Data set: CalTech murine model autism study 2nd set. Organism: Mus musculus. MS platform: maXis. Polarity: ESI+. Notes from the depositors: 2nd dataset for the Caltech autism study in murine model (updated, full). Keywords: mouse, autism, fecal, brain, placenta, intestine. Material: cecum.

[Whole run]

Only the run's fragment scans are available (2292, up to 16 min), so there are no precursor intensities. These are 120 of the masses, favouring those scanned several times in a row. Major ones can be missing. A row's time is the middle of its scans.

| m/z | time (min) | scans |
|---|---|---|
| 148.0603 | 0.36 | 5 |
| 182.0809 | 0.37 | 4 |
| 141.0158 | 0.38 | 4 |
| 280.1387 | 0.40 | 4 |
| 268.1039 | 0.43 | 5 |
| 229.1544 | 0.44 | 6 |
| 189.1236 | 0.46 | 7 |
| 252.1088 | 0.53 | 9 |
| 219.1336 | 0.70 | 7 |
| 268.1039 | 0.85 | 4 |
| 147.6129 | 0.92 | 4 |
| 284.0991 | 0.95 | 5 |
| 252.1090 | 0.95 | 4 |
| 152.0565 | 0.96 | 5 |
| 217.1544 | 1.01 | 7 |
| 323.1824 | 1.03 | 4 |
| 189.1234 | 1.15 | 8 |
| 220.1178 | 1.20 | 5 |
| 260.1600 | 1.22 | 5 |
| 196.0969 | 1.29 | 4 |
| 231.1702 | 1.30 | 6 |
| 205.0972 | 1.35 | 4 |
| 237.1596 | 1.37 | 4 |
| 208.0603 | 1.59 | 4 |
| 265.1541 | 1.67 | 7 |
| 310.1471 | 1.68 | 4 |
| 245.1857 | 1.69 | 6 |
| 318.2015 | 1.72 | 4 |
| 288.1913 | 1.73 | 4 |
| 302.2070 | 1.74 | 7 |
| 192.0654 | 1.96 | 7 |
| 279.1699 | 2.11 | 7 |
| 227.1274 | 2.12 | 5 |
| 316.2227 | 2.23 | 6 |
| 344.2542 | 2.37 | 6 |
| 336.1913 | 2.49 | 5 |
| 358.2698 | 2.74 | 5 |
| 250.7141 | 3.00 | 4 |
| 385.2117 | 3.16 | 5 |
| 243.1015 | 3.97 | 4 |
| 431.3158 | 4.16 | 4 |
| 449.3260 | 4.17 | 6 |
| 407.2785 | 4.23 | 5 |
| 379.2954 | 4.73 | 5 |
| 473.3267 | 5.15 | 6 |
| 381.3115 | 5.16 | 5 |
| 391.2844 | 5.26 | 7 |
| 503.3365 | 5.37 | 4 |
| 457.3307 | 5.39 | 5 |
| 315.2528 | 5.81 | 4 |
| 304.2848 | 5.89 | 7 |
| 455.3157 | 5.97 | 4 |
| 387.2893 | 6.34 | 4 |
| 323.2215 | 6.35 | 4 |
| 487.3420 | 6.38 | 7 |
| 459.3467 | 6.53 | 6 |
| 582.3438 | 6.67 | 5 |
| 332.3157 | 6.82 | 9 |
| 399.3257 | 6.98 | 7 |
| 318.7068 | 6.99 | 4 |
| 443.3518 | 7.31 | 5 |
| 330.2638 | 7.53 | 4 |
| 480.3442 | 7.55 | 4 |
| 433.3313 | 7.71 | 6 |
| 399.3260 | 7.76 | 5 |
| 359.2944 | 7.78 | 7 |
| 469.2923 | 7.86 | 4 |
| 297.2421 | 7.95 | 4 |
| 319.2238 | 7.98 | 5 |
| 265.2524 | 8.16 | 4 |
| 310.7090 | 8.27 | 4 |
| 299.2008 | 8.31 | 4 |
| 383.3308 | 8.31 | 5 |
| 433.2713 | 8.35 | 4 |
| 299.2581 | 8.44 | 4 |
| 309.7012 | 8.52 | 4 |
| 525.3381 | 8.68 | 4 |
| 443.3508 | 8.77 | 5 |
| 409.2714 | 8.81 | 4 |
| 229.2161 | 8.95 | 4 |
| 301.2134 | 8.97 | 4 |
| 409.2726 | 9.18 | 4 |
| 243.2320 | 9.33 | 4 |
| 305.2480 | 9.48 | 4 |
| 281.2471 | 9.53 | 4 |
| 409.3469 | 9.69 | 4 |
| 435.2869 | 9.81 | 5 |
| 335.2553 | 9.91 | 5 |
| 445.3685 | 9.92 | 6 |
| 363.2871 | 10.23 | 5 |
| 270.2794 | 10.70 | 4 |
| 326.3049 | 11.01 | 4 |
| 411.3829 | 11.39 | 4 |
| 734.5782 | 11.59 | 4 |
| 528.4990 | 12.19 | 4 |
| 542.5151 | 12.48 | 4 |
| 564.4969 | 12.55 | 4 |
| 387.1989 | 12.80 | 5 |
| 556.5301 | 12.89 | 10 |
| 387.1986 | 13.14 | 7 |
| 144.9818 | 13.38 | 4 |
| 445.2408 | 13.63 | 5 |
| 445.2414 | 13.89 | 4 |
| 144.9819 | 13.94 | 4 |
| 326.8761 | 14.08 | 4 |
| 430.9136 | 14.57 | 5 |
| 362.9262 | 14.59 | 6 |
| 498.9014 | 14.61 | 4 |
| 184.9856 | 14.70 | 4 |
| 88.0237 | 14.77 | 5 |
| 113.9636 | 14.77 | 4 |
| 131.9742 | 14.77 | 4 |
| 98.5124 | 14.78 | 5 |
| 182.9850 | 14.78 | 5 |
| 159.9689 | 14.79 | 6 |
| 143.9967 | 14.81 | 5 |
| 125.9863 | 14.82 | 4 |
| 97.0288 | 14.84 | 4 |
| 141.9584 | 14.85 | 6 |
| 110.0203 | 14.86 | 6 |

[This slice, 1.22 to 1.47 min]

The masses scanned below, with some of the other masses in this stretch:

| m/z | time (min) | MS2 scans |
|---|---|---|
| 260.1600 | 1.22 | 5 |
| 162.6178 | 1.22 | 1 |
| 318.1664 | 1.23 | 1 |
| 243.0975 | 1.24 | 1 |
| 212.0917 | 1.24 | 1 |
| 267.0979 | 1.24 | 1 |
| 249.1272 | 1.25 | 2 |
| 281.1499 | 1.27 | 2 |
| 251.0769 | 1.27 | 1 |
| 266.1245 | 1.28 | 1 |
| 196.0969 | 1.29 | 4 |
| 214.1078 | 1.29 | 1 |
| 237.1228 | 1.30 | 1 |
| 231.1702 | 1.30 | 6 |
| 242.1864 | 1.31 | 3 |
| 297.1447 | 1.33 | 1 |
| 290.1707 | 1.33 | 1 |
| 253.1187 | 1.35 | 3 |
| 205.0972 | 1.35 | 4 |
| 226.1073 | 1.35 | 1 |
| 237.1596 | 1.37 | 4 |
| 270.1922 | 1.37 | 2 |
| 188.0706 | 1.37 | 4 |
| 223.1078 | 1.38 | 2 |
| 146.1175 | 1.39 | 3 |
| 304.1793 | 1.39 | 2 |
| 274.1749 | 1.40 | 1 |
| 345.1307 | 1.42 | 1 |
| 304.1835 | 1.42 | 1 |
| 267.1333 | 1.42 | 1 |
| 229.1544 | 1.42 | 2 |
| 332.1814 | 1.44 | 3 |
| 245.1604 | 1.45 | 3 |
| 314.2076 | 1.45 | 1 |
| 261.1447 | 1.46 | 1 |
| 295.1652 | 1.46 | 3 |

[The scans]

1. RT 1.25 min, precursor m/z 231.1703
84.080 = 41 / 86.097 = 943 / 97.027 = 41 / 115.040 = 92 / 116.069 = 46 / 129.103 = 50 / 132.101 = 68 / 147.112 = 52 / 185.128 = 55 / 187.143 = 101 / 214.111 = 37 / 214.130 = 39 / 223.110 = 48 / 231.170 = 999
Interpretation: Likely formula C11H22N2O3 ([M+H]+, ion C11H23N2O3+). Class: Carboxylic acids and derivatives.
Peaks:
  231.170: precursor
  187.143: C9H19N2O2+ (loss of C2H4O)
  185.128: C9H17N2O2+ (loss of C2H6O)
  132.101: C6H14NO2+ (loss of C5H9NO)
  129.103: C6H13N2O+
  115.040: C5H7O3+
  86.097: C5H12N+
  84.080: C5H10N+
Possible structures for C11H22N2O3 [M+H]+ (probability):
  Leucylvaline, CC(C)CC(N)C(=O)NC(C(=O)O)C(C)C: 6%
  H-Ile-Val-OH, CCC(C)C(N)C(=O)NC(C(=O)O)C(C)C: 5%
  CCCCNCC(=O)NC(C(=O)O)C(C)C: 5%
  other: 84%

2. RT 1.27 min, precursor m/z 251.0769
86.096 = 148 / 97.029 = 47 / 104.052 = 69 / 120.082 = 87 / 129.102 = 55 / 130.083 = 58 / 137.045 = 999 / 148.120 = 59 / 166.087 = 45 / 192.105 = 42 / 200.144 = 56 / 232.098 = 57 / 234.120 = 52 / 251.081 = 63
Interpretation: Likely formula C10H10N4O4 ([M+H]+, ion C10H11N4O4+). A better scan would help confirm this.
Peaks:
  137.045: C5H5N4O+
  97.029: C5H5O2+
Possible structures for C10H10N4O4 [M+H]+ (probability):
  O=c1[nH]cnc2c1ncn2C1OC(CO)=CC1O: 8%
  O=c1[nH]cnc2c1ncn2C1C=C(O)C(CO)O1 (in silico): 4%
  other: 88%

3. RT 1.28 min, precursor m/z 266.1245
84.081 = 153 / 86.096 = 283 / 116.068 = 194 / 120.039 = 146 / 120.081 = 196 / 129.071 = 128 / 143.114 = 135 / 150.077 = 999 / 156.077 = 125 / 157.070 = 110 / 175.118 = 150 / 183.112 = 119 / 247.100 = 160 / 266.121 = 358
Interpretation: Likely formula C11H15N5O3 ([M+H]+, ion C11H16N5O3+). A better scan would help confirm this.
Peaks:
  183.112: C9H15N2O2+ (loss of C2HN3O)
  156.077: C6H10N3O2+
  150.077: C6H8N5+
  120.081: C8H10N+
  86.096: C5H12N+
  84.081: C5H10N+
Possible structures for C11H15N5O3 [M+H]+ (probability):
  N6-Methyl-deoxyadenosine, CNc1ncnc2c1ncn2C1CC(O)C(CO)O1: 18%
  other: 82%

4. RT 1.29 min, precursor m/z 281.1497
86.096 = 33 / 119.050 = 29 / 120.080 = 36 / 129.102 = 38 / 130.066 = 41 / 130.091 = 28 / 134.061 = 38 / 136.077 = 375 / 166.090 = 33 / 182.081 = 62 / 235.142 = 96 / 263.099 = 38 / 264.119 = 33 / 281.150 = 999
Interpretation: Likely formula C14H20N2O4 ([M+H]+, ion C14H21N2O4+). Class: Carboxylic acids and derivatives.
Peaks:
  281.150: precursor
  182.081: C9H12NO3+ (loss of C5H9NO)
  136.077: C8H10NO+
  134.061: C8H8NO+
  130.066: C9H8N+
  129.102: C6H13N2O+
  120.080: C8H10N+
  119.050: C8H7O+
  86.096: C5H12N+

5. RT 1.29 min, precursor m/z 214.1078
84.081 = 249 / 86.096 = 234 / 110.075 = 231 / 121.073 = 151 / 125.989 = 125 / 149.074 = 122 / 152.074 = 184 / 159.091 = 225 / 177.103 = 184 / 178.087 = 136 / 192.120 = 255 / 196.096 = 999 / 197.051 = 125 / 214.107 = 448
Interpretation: Likely formula C10H15NO4 ([M+H]+, ion C10H16NO4+).

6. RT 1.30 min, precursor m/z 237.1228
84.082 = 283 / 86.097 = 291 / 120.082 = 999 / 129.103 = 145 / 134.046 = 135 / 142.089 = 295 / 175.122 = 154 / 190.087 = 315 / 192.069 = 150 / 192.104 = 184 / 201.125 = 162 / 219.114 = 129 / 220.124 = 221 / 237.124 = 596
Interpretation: Likely formula C12H16N2O3 ([M+H]+, ion C12H17N2O3+). A better scan would help confirm this.
Peaks:
  237.124: precursor
  219.114: C12H15N2O2+ (loss of H2O)
  190.087: C11H12NO2+ (loss of CH5NO)
  175.122: C11H15N2+ (loss of CH2O3)
  129.103: C6H13N2O+
  120.082: C8H10N+
  86.097: C5H12N+
  84.082: C5H10N+
Possible structures for C12H16N2O3 [M+H]+ (probability):
  Ala-phe, CC(N)C(=O)NC(Cc1ccccc1)C(=O)O: 15%
  beta-Ala-Phe, NCCC(=O)NC(Cc1ccccc1)C(=O)O: 15%
  other: 70%

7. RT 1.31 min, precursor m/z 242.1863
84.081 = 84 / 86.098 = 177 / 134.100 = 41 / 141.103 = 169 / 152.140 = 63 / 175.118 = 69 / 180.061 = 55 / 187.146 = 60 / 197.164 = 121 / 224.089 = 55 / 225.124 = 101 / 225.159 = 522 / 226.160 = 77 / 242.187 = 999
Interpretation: Tentative composition C12H24N3O2+.
Peaks:
  242.187: precursor
  225.159: C12H21N2O2+ (loss of NH3)
  197.164: C11H21N2O+ (loss of CH3NO)
  141.103: C7H13N2O+
  86.098: C5H12N+
  84.081: C5H10N+

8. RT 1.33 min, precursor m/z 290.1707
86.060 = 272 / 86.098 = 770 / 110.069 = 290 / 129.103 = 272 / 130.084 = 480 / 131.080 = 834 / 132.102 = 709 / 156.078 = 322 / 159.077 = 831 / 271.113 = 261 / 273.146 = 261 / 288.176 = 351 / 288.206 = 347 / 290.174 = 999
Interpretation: Likely formula C12H23N3O5 ([M+H]+, ion C12H24N3O5+).
Peaks:
  290.174: precursor
  273.146: C12H21N2O5+ (loss of NH3)
  159.077: C6H11N2O3+
  156.078: C6H10N3O2+
  132.102: C6H14NO2+
  131.080: C5H11N2O2+
  129.103: C6H13N2O+
  86.060: C4H8NO+
Possible structures for C12H23N3O5 [M+H]+ (probability):
  Ser-Ala-Ile, CCC(C)C(NC(=O)C(C)NC(=O)C(N)CO)C(=O)O: 5%
  Ser-Ala-Leu, CC(C)CC(NC(=O)C(C)NC(=O)C(N)CO)C(=O)O: 4%
  Ala-Ser-Ile, CCC(C)C(NC(=O)C(CO)NC(=O)C(C)N)C(=O)O: 4%
  other: 87%

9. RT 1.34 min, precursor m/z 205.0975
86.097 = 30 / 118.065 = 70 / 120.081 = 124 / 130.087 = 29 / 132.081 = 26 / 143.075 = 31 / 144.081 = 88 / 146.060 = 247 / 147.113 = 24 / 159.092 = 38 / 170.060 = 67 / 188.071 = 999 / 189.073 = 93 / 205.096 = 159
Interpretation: Level 3: C11H12N2O2 | [M+H]+ | Tryptophan or isomer | NC(Cc1c[nH]c2ccccc12)C(=O)O Alternative with the same formula: O=C(O)CNCc1c[nH]c2ccccc12. Belongs to Organoheterocyclic compounds / Indoles and derivatives.
Peaks:
  205.096: precursor
  188.071: C11H10NO2+ (loss of NH3)
  170.060: C11H8NO+ (loss of H2O + NH3)
  159.092: C10H11N2+ (loss of CH2O2)
  146.060: C9H8NO+ (loss of C2H5NO)
  144.081: C10H10N+ (loss of CH3NO2)
  132.081: C9H10N+ (loss of C2H3NO2)
  118.065: C8H8N+ (loss of C3H5NO2)

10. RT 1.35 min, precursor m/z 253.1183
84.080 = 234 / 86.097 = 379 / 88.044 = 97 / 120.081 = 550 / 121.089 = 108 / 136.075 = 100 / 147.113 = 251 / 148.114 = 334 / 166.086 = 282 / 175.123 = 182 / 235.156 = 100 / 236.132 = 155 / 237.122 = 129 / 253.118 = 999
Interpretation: Likely formula C12H16N2O4 ([M+H]+, ion C12H17N2O4+).
Peaks:
  253.118: precursor
  175.123: C11H15N2+ (loss of CH2O4)
  166.086: C9H12NO2+ (loss of C3H5NO2)
  136.075: C8H10NO+
  121.089: C8H11N+•
  120.081: C8H10N+
  86.097: C5H12N+
  84.080: C5H10N+

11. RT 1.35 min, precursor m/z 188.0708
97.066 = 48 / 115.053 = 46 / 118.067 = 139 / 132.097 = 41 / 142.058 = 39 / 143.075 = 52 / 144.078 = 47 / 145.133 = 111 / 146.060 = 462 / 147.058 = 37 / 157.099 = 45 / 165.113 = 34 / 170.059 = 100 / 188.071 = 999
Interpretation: Comes out with scan 9, and together they fit one molecule, C11H12N2O2, as [M+H]+ there and [M+H-NH3]+ here. That would make the ion C11H10NO2+.
Peaks:
  188.071: precursor
  170.059: C11H8NO+ (loss of H2O)
  146.060: C9H8NO+ (loss of C2H2O)

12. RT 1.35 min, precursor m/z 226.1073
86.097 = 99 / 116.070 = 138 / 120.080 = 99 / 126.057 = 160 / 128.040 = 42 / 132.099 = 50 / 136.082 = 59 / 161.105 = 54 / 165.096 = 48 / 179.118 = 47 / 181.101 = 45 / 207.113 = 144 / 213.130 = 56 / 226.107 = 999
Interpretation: Likely formula C11H15NO4 ([M+H]+, ion C11H16NO4+).

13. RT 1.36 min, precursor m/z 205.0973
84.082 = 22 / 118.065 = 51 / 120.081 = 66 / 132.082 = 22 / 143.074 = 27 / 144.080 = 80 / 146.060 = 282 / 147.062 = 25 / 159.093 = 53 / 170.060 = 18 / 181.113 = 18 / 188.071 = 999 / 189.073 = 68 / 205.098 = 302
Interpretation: Putatively Tryptophan (C11H12N2O2, [M+H]+): C(=O)(O)C(N)Cc1c[nH]c2ccccc12 The isomer O=C(O)CNCc1c[nH]c2ccccc12 fits about as well. Belongs to Indoles and derivatives.
Peaks:
  205.098: precursor
  188.071: C11H10NO2+ (loss of NH3)
  170.060: C11H8NO+ (loss of H2O + NH3)
  159.093: C10H11N2+ (loss of CH2O2)
  146.060: C9H8NO+ (loss of C2H5NO)
  144.080: C10H10N+ (loss of CH3NO2)
  118.065: C8H8N+ (loss of C3H5NO2)

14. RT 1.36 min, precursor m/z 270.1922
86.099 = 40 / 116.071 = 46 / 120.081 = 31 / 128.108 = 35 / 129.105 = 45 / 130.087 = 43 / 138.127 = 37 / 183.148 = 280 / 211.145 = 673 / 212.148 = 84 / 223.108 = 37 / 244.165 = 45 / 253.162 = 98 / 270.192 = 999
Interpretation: Tentative composition C12H24N5O2+.
Peaks:
  270.192: precursor
  211.145: C11H19N2O2+ (loss of CH5N3)
  183.148: C10H19N2O+ (loss of C2H5N3O)
  138.127: C9H16N+
  130.087: C6H12NO2+
  128.108: C7H14NO+
  120.081: C8H10N+
  116.071: C5H10NO2+
Possible structures for C12H23N5O2 [M+H]+ (probability):
  cyclo(L-Leu-Arg), CC(C)CC1NC(=O)C(CCCNC(=N)N)NC1=O: 38%
  CCC(C)C1NC(=O)C(CCCNC(=N)N)NC1=O (in silico): 3%
  other: 59%

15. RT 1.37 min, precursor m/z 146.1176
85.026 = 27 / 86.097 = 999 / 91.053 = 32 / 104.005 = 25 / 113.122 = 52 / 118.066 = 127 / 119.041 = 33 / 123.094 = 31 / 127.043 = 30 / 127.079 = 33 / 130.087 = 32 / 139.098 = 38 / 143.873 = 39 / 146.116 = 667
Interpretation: Composition C7H16NO2+; not identified further. Class: Carboxylic acids and derivatives. A better scan would help confirm this.
Peaks:
  146.116: precursor
  86.097: C5H12N+ (loss of C2H4O2)

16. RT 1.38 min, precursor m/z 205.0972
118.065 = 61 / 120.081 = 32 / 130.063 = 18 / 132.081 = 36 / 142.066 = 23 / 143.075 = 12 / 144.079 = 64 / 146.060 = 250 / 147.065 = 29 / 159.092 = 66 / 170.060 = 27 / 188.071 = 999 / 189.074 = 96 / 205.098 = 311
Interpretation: Level 2: Tryptophan | C11H12N2O2 | [M+H]+ | NC(Cc1c[nH]c2ccccc12)C(=O)O Ambiguous: O=C(O)CNCc1c[nH]c2ccccc12 fits too. (Organoheterocyclic compounds > Indoles and derivatives).
Peaks:
  205.098: precursor
  188.071: C11H10NO2+ (loss of NH3)
  170.060: C11H8NO+ (loss of H2O + NH3)
  159.092: C10H11N2+ (loss of CH2O2)
  146.060: C9H8NO+ (loss of C2H5NO)
  132.081: C9H10N+ (loss of C2H3NO2)
  118.065: C8H8N+ (loss of C3H5NO2)

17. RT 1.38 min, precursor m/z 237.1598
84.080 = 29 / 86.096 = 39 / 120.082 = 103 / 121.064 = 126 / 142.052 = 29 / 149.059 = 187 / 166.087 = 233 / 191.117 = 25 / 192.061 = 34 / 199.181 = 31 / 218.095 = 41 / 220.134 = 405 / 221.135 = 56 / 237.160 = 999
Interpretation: Composition C13H21N2O2+; not identified further.
Peaks:
  237.160: precursor
  220.134: C13H18NO2+ (loss of NH3)
  191.117: C11H15N2O+ (loss of C2H6O)
  166.087: C9H12NO2+ (loss of C4H9N)
  149.059: C9H9O2+ (loss of C4H12N2)
  121.064: C8H9O+
  120.082: C8H10N+
  86.096: C5H12N+
  84.080: C5H10N+

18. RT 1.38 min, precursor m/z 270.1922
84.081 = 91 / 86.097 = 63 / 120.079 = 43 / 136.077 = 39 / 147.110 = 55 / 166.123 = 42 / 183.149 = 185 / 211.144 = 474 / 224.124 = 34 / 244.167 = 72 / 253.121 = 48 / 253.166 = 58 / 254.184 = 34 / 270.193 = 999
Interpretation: Likely formula C12H23N5O2 ([M+H]+, ion C12H24N5O2+). Class: Carboxylic acids and derivatives.
Peaks:
  270.193: precursor
  253.166: C12H21N4O2+ (loss of NH3)
  211.144: C11H19N2O2+ (loss of CH5N3)
  183.149: C10H19N2O+ (loss of C2H5N3O)
  166.123: C10H16NO+
  86.097: C5H12N+
  84.081: C5H10N+
Possible structures for C12H23N5O2 [M+H]+ (probability):
  cyclo(L-Leu-Arg), CC(C)CC1NC(=O)C(CCCNC(=N)N)NC1=O: 38%
  CCC(C)C1NC(=O)C(CCCNC(=N)N)NC1=O (in silico): 5%
  other: 57%

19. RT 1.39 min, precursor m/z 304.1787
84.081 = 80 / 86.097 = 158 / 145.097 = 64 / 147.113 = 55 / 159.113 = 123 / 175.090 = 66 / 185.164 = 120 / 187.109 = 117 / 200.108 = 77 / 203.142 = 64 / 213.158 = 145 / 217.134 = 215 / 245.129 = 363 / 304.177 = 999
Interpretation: Likely formula C15H21N5O2 ([M+H]+, ion C15H22N5O2+).
Peaks:
  304.177: precursor
  245.129: C14H17N2O2+ (loss of CH5N3)
  217.134: C13H17N2O+ (loss of C2H5N3O)
  200.108: C13H14NO+
  159.113: C7H15N2O2+
  147.113: C6H15N2O2+
  145.097: C6H13N2O2+
  86.097: C5H12N+
  84.081: C5H10N+
Possible structures for C15H21N5O2 [M+H]+ (probability):
  N=C(N)NCCCC1NC(=O)C(Cc2ccccc2)NC1=O: 43%
  other: 57%

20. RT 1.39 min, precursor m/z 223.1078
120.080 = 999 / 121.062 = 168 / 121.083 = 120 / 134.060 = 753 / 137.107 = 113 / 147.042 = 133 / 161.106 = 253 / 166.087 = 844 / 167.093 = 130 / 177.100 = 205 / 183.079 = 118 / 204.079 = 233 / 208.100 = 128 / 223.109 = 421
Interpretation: Tentatively Glycyl-phenylalanine, NCC(=O)NC(Cc1ccccc1)C(=O)O or a related isomer (C11H14N2O3, [M+H]+). Class: Carboxylic acids and derivatives.
Peaks:
  223.109: precursor
  166.087: C9H12NO2+ (loss of C2H3NO)
  137.107: C8H13N2+ (loss of C3H2O3)
  134.060: C8H8NO+ (loss of C3H7NO2)
  121.062: C3H9N2O3+
  120.080: C8H10N+

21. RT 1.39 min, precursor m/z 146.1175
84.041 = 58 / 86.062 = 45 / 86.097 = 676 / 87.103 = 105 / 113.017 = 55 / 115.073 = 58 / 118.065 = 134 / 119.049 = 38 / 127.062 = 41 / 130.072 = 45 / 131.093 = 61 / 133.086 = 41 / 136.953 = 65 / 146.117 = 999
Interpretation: Composition C7H16NO2+; not identified further. Class: Carboxylic acids and derivatives. A better scan would help confirm this.
Peaks:
  146.117: precursor
  86.097: C5H12N+ (loss of C2H4O2)

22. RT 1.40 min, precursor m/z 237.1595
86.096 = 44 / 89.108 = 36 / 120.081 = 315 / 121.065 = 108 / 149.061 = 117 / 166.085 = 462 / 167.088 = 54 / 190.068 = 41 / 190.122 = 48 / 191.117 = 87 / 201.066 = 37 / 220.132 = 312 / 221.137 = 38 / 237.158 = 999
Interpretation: Likely formula C13H20N2O2 ([M+H]+, ion C13H21N2O2+).
Peaks:
  237.158: precursor
  220.132: C13H18NO2+ (loss of NH3)
  191.117: C11H15N2O+ (loss of C2H6O)
  190.122: C12H16NO+ (loss of CH5NO)
  166.085: C9H12NO2+ (loss of C4H9N)
  149.061: C9H9O2+ (loss of C4H12N2)
  121.065: C8H9O+
  120.081: C8H10N+
  89.108: C4H13N2+
  86.096: C5H12N+
Possible structures for C13H20N2O2 [M+H]+ (probability):
  N-(4-aminobutyl)-3-(2-hydroxyphenyl)propanamide, NCCCCNC(=O)CCc1ccccc1O: 31%
  N-(4-aminobutyl)-3-(4-hydroxyphenyl)propanimidic acid, NCCCCNC(=O)CCc1ccc(O)cc1: 9%
  other: 60%

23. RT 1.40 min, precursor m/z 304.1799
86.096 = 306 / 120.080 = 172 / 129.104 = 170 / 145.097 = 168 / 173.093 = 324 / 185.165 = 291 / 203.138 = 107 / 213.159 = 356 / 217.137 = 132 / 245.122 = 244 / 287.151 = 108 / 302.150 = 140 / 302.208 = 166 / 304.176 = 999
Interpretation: Tentative composition C15H22N5O2+. A better scan would help confirm this.

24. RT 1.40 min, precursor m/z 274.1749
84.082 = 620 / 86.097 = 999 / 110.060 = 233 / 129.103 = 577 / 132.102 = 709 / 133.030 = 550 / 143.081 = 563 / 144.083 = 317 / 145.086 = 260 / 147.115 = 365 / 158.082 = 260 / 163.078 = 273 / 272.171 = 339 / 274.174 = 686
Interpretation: By mass alone: 86.097 C5H12N+, 84.082 C5H10N+. Commonly read as 86.097 (leucine or isoleucine immonium), 84.082 (lysine or pipecolate immonium), though other structures fit. No confident formula. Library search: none.

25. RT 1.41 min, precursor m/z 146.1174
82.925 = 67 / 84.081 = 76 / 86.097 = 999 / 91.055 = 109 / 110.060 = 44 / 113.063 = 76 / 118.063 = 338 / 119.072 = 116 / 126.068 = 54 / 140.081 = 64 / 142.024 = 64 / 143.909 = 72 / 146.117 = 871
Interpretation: Composition C7H16NO2+; not identified further. Class: Carboxylic acids and derivatives.
Peaks:
  146.117: precursor
  86.097: C5H12N+ (loss of C2H4O2)
  84.081: C5H10N+ (loss of C2H6O2)

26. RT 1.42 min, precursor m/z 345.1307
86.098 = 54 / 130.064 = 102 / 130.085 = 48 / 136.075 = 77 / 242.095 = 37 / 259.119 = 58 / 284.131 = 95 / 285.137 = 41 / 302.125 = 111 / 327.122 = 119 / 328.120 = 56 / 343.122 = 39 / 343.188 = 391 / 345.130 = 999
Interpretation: Neutral losses: H2O to 327.122, HNCO to 302.125. By mass alone: 86.098 C5H12N+. No confident formula. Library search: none.

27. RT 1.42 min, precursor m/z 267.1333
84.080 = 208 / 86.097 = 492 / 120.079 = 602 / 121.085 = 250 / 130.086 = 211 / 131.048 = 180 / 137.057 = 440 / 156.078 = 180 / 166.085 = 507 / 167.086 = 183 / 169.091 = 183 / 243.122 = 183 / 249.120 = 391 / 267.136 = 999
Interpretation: By mass alone: 86.097 C5H12N+, 84.080 C5H10N+. Commonly read as 86.097 (leucine or isoleucine immonium), 84.080 (lysine or pipecolate immonium), though other structures fit. No confident formula. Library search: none.

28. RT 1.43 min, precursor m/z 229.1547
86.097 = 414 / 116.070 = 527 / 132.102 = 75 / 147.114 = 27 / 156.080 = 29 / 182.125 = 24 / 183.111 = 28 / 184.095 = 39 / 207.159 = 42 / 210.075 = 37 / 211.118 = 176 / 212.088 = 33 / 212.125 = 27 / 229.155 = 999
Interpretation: Likely formula C11H20N2O3 ([M+H]+, ion C11H21N2O3+). Class: Carboxylic acids and derivatives.
Peaks:
  229.155: precursor
  147.114: C6H15N2O2+ (loss of C5H6O)
  132.102: C6H14NO2+ (loss of C5H7NO)
  116.070: C5H10NO2+
  86.097: C5H12N+

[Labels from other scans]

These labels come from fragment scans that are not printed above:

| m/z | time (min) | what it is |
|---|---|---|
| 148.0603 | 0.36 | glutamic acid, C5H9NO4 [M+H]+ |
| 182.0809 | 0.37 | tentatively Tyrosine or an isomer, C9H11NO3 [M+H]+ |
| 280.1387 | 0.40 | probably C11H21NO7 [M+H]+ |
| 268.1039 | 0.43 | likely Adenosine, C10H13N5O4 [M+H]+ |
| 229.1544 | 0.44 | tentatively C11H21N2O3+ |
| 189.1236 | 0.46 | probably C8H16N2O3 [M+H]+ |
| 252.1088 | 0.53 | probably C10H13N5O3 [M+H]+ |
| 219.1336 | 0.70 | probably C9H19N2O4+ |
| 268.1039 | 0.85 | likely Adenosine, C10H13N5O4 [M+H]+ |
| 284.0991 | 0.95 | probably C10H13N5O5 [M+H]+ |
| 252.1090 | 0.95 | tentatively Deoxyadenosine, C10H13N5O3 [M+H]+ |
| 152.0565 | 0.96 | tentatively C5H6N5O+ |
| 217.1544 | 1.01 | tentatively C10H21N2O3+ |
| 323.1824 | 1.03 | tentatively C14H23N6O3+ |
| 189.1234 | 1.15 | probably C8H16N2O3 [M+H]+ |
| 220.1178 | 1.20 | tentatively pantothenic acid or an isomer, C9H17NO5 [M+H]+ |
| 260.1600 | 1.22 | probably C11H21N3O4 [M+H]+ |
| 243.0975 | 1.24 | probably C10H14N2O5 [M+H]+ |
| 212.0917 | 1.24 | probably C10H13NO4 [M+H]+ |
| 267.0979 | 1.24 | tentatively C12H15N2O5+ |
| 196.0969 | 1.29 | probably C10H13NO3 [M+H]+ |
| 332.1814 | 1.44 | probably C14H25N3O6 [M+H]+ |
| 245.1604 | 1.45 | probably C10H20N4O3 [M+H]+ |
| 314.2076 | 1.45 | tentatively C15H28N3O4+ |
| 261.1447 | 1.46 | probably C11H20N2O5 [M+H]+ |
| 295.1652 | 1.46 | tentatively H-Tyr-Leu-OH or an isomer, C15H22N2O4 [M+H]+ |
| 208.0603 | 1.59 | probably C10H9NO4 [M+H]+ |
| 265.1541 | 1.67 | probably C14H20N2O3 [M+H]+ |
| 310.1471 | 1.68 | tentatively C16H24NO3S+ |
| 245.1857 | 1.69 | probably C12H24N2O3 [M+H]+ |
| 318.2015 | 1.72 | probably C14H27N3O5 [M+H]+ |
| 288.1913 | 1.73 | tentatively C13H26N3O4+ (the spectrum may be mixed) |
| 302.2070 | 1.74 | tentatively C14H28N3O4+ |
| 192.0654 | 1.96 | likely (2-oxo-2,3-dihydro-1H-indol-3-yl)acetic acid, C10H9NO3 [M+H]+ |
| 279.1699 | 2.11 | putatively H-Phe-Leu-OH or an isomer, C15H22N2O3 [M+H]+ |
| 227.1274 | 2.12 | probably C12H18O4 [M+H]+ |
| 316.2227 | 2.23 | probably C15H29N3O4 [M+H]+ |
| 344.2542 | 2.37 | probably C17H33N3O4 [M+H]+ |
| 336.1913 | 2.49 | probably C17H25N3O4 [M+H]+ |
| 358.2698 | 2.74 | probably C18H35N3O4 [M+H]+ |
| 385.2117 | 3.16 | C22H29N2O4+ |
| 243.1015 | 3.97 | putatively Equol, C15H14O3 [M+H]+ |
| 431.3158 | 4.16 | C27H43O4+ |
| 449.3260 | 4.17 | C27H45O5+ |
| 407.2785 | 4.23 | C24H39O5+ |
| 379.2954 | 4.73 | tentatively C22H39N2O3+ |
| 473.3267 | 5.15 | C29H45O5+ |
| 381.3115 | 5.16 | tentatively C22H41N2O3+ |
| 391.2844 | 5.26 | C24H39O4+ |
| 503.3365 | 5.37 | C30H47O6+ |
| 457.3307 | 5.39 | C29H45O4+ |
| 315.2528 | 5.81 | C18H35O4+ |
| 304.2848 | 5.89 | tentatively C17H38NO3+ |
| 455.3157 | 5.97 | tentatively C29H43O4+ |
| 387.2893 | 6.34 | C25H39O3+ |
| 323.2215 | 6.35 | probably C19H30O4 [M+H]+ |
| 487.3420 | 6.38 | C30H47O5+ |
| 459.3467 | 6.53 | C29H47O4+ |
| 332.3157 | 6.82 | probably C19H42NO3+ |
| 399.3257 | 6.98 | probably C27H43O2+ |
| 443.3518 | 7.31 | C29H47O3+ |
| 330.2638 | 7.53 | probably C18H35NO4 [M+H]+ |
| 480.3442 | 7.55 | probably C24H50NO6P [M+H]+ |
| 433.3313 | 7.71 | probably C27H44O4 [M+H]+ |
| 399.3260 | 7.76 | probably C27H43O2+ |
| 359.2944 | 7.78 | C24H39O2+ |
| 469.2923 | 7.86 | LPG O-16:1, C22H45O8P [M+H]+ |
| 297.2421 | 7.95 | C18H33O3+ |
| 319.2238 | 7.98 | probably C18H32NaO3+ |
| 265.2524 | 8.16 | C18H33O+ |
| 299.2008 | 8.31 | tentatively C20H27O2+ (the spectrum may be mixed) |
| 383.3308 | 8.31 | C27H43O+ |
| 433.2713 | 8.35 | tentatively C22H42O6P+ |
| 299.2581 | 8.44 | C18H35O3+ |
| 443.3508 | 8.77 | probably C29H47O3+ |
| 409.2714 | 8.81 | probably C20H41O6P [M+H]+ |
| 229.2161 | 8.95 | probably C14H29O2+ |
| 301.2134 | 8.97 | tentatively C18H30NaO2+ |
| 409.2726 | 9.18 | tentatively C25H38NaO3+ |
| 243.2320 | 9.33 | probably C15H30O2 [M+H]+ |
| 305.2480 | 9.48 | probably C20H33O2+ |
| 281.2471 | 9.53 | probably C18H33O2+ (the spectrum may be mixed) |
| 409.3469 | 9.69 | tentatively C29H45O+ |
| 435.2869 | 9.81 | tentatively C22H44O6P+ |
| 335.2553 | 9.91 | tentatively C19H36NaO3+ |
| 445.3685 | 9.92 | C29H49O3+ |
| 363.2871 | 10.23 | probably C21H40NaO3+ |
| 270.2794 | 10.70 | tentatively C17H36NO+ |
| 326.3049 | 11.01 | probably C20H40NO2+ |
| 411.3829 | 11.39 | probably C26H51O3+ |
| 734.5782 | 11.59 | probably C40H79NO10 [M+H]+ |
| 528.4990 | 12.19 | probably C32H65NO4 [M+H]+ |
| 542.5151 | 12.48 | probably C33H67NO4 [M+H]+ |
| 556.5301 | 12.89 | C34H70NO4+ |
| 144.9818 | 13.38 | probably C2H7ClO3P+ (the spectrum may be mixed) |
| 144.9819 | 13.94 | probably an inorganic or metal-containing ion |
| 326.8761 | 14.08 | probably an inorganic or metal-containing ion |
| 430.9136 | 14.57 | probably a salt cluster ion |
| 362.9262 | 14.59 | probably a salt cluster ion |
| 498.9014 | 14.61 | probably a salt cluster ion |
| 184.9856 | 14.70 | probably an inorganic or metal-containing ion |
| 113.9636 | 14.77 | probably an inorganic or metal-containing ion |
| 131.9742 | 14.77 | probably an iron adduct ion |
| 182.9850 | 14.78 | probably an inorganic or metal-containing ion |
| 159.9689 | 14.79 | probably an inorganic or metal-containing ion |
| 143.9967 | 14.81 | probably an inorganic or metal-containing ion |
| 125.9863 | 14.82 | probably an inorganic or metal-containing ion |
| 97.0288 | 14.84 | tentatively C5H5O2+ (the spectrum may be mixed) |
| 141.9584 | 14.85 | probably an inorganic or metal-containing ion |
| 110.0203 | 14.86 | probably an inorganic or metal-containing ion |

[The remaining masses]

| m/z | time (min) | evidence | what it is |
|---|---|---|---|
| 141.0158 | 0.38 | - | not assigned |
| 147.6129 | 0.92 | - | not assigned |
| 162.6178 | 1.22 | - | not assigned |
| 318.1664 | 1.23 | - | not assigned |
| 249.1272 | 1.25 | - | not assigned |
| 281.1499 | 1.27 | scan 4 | probably C14H20N2O4 [M+H]+ |
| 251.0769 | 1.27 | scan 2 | probably C10H10N4O4 [M+H]+ |
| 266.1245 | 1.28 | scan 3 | probably C11H15N5O3 [M+H]+ |
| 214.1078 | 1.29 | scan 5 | probably C10H15NO4 [M+H]+ |
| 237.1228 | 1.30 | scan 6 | probably C12H16N2O3 [M+H]+ |
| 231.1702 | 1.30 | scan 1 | probably C11H22N2O3 [M+H]+ |
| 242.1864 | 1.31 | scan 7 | tentatively C12H24N3O2+ |
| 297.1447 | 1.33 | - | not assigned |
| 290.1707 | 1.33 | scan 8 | probably C12H23N3O5 [M+H]+ |
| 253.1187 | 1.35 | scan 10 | probably C12H16N2O4 [M+H]+ |
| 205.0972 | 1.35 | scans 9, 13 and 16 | putatively Tryptophan or an isomer, C11H12N2O2 [M+H]+ |
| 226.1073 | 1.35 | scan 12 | probably C11H15NO4 [M+H]+ |
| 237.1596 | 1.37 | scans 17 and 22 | probably C13H20N2O2 [M+H]+ |
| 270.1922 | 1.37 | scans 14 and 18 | probably C12H23N5O2 [M+H]+ |
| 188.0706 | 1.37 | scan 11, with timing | probably [M+H-NH3]+ of the molecule that gives 205.0972 (putatively Tryptophan or an isomer) |
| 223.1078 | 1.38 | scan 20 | tentatively Glycyl-phenylalanine or an isomer, C11H14N2O3 [M+H]+ |
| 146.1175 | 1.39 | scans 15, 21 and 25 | probably C7H16NO2+ |
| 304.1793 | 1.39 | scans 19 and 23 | probably C15H21N5O2 [M+H]+ |
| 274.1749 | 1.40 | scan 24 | not assigned |
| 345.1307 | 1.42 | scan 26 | not assigned |
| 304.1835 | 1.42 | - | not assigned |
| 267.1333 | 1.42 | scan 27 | not assigned |
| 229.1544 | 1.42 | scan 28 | probably C11H20N2O3 [M+H]+ |
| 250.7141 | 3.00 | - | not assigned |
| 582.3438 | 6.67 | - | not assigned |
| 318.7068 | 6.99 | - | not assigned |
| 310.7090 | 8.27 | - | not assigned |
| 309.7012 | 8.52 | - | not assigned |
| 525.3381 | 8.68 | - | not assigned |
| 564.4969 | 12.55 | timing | probably [M+Na]+ of the molecule that gives 542.5151 (C33H67NO4) |
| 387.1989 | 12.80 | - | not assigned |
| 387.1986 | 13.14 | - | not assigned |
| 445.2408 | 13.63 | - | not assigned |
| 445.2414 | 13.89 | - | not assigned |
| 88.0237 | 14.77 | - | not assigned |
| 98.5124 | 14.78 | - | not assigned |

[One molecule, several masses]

- At 1.35 min, 2 masses probably come from one molecule, putatively Tryptophan or an isomer (C11H12N2O2): 205.0972 [M+H]+ and 188.0706 [M+H-NH3]+.
- At 12.48 min, 2 masses probably come from one molecule, C33H67NO4: 542.5151 [M+H]+ and 564.4969 [M+Na]+.